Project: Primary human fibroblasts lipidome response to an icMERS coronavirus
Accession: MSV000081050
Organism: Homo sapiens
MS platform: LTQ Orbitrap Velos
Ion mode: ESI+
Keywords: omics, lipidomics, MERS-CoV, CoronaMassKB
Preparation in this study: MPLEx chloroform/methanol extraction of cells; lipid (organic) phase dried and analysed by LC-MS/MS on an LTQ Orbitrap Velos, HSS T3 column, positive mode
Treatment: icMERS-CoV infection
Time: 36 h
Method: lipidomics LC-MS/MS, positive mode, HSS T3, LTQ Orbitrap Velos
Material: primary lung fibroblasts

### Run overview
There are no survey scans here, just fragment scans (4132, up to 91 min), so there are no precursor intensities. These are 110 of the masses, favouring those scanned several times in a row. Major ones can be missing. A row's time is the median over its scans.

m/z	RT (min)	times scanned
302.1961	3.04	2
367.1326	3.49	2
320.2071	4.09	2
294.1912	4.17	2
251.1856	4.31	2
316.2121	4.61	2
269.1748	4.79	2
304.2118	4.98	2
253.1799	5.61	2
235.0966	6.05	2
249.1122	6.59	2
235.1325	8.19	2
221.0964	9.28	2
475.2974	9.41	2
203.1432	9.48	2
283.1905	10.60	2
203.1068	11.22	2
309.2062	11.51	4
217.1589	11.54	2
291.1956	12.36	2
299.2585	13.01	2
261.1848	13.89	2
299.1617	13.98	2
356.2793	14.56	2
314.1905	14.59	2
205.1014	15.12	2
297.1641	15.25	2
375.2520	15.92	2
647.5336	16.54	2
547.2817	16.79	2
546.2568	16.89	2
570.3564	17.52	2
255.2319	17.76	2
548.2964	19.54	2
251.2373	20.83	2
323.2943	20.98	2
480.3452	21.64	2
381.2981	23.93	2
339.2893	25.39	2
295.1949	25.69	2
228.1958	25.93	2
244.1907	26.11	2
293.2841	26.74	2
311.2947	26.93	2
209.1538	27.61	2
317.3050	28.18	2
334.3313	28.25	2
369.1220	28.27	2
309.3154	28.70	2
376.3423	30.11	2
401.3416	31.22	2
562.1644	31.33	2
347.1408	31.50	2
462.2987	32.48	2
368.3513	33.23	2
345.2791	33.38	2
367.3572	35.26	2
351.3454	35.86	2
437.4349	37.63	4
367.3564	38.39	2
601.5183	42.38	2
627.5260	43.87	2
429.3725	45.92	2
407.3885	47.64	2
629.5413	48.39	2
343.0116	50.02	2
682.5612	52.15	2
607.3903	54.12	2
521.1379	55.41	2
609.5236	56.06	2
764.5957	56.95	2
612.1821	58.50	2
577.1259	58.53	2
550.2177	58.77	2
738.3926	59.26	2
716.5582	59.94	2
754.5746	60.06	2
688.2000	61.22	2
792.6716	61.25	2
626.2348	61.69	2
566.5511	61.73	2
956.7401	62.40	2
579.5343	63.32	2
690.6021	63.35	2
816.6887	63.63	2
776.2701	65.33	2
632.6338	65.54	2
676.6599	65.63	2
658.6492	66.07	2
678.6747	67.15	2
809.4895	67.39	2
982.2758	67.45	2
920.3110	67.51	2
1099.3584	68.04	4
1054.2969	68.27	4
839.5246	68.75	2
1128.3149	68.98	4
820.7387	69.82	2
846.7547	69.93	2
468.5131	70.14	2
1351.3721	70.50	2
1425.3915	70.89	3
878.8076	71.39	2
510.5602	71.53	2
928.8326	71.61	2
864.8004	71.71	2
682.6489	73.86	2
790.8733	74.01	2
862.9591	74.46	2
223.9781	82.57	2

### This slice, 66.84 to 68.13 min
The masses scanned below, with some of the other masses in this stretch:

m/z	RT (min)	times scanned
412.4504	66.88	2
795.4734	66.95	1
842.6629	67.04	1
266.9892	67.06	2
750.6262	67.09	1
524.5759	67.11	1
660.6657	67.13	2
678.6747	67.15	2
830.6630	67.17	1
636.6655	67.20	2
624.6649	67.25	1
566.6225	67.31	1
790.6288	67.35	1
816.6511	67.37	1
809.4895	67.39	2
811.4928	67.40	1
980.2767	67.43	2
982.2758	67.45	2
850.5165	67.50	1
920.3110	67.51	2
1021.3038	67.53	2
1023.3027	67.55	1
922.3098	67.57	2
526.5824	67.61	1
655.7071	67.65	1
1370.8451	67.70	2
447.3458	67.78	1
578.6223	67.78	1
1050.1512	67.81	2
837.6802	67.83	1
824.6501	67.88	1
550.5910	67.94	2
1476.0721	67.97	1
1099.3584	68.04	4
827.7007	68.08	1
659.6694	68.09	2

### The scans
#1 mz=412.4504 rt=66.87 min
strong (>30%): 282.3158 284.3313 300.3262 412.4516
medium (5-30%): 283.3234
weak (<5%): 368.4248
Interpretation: C27H58NO+; most likely C27H58NO as [M]+. No structure assigned. Confidence 0.92. Likely class: Organonitrogen compounds.

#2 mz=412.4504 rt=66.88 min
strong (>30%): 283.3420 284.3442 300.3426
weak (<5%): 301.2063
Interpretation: Ion formula C27H58NO+; adduct and structure open. A better scan would help confirm this. Some main peaks are unassigned, so the spectrum may be mixed.

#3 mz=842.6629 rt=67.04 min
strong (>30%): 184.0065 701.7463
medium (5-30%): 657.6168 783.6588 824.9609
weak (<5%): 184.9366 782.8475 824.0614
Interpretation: Tentative composition C48H93NO8P+. Confidence 0.51.

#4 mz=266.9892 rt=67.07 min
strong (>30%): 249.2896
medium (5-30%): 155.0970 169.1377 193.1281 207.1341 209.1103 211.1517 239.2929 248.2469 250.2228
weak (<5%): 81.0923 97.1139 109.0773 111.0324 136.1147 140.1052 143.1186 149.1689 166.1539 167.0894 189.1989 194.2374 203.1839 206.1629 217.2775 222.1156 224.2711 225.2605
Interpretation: Reads as inorganic or metal-containing ion. A better scan would help confirm this. Confidence 0.78.

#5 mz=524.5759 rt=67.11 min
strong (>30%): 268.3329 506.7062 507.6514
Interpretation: Tentative composition C35H74NO+. A better scan would help confirm this.

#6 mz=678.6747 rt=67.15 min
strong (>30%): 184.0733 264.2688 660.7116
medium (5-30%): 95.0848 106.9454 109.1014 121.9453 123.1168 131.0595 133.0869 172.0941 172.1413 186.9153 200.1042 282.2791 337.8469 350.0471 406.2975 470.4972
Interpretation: Cer 18:1;O2/26:0, C44H87NO3, [M+H]+; ceramide by its class-specific fragments.

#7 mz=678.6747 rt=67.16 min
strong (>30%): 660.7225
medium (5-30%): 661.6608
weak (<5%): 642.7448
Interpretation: Tentative composition C44H88NO3+. A better scan would help confirm this. Some main peaks are unassigned, so the spectrum may be mixed.

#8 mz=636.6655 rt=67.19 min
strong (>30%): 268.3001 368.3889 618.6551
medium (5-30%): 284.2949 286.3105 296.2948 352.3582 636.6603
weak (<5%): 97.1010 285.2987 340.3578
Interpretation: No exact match. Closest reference: Cer 42:0;O2 ([M+H]+ 652.6602), shifted by -15.9949 (-O). That gives C42H85NO2 ([M+H]+). The formula is firmer than the structure.

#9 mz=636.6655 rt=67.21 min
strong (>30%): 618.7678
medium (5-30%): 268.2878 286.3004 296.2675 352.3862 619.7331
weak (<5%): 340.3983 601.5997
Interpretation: Tentative composition C42H86NO2+. Some main peaks are unassigned, so the spectrum may be mixed.

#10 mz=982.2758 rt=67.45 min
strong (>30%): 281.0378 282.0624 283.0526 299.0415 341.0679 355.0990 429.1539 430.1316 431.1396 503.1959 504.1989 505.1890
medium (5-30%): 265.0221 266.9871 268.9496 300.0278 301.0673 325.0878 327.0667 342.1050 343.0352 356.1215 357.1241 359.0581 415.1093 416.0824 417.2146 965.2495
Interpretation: Reads as siloxane background ion. A better scan would help confirm this. Confidence 0.93.

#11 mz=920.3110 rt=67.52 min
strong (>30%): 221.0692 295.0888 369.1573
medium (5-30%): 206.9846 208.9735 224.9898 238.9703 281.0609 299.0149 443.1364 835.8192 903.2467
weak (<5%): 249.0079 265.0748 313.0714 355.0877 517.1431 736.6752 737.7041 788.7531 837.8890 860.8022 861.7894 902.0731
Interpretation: Reads as siloxane background ion. A better scan would help confirm this. Confidence 0.93.

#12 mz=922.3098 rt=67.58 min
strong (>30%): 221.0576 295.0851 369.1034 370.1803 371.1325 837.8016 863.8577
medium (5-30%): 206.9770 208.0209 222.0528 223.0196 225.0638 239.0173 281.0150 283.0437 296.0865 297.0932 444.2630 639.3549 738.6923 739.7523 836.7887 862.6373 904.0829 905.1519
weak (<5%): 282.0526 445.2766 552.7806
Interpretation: Reads as siloxane background ion. A better scan would help confirm this. Confidence 0.93.

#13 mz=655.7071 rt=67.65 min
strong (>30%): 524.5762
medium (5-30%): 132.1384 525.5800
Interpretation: Reads as inorganic or metal-containing ion. Confidence 0.80.

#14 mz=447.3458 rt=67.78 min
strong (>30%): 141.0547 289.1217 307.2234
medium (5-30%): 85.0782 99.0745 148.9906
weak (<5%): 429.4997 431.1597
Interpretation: Tentative composition C28H47O4+. A better scan would help confirm this. Some main peaks are unassigned, so the spectrum may be mixed.

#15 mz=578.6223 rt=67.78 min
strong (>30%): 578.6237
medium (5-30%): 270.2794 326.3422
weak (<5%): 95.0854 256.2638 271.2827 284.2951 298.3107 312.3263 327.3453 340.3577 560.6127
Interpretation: Tentatively N-octadecylhenicosanamide, CCCCCCCCCCCCCCCCCCCCC(=O)NCCCCCCCCCCCCCCCCCC or a related isomer (C39H79NO, [M+H]+). Confidence 0.53. Likely class: Fatty Acyls.
Structure candidates for C39H79NO [M+H]+, most likely first:
  0.24 N-octadecylhenicosanamide, CCCCCCCCCCCCCCCCCCCCC(=O)NCCCCCCCCCCCCCCCCCC
  0.03 CCCCCCCCCCCCCCCCCCCCCC(=O)NCCCCCCCCCCCCCCCCC (in silico)
  0.03 CCCCCCCCCCCCCCCCCCCCCCNC(=O)CCCCCCCCCCCCCCCC (in silico)
  0.70 not listed

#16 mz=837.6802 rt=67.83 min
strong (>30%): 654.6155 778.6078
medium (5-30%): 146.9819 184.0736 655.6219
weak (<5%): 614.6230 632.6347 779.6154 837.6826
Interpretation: Precursor loses C3H9N to 778.6078. Likely the lipid SM 42:1;O2 (C47H95N2O6P, [M+Na]+). Confidence 0.81.

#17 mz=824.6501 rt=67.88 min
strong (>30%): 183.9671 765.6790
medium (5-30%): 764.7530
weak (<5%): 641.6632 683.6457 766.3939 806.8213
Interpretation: Tentative composition C48H91NO7P+. A better scan would help confirm this.

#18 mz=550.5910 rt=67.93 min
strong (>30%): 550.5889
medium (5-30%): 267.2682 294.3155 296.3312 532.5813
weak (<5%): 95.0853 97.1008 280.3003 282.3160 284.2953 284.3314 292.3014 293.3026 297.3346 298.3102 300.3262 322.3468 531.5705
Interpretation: Ion formula C37H76NO+; adduct and structure open. Confidence 0.95.

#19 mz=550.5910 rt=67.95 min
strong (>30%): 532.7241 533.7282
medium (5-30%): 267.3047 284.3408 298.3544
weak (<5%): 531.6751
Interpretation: Ion formula C37H76NO+; adduct and structure open. A better scan would help confirm this.

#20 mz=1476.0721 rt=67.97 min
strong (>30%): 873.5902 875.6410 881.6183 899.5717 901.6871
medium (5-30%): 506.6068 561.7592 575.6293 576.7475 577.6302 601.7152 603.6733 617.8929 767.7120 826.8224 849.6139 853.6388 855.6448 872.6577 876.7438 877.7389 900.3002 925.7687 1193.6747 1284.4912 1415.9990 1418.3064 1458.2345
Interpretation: Tentative composition C81H154NO17P2+. What was isolated is the M+1 isotope of that ion.

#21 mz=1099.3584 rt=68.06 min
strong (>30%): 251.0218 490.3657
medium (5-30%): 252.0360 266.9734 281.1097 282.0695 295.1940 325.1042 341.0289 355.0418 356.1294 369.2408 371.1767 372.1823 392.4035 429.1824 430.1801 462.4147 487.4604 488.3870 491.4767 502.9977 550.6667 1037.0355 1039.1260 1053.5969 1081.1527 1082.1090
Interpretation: Reads as siloxane background ion. A better scan would help confirm this. Confidence 0.93.

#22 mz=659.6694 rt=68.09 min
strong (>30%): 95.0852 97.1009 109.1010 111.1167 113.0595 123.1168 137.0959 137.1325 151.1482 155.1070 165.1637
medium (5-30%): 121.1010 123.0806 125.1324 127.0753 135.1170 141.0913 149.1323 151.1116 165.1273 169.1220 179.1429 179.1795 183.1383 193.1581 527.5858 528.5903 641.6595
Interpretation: Formula only (level 4): ion C45H87O2+; adduct uncertain.

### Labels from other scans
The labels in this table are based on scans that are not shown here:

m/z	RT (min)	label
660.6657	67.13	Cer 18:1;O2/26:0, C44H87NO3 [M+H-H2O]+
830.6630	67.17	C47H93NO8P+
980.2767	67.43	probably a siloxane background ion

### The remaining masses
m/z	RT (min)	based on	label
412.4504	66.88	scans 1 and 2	probably C27H58NO [M]+
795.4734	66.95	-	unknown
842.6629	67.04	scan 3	tentatively C48H93NO8P+
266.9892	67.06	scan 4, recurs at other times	probably an inorganic or metal-containing ion (perhaps background, or a peak's tail)
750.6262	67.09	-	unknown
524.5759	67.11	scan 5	tentatively C35H74NO+
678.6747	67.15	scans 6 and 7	Cer 18:1;O2/26:0, C44H87NO3 [M+H]+
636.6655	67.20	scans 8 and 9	probably C42H85NO2 [M+H]+
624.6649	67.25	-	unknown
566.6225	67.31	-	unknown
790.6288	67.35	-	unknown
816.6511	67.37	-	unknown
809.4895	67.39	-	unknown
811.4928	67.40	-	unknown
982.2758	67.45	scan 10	probably a siloxane background ion
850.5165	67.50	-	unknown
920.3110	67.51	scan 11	probably a siloxane background ion
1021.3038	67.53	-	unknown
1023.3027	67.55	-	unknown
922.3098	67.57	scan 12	probably a siloxane background ion
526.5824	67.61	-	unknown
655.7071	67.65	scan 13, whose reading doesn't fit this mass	unknown
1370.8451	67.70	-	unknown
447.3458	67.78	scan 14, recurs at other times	tentatively C28H47O4+ (the spectrum may be mixed) (perhaps background, or a peak's tail)
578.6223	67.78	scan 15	tentatively N-octadecylhenicosanamide or an isomer, C39H79NO [M+H]+
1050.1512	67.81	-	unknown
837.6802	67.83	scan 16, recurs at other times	likely SM 42:1;O2, C47H95N2O6P [M+Na]+ (perhaps background, or a peak's tail)
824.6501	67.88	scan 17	tentatively C48H91NO7P+
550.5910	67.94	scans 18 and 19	C37H76NO+
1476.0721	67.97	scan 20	perhaps an isotope peak of C81H154NO17P2+
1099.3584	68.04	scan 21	probably a siloxane background ion
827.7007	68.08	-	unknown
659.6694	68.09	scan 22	C45H87O2+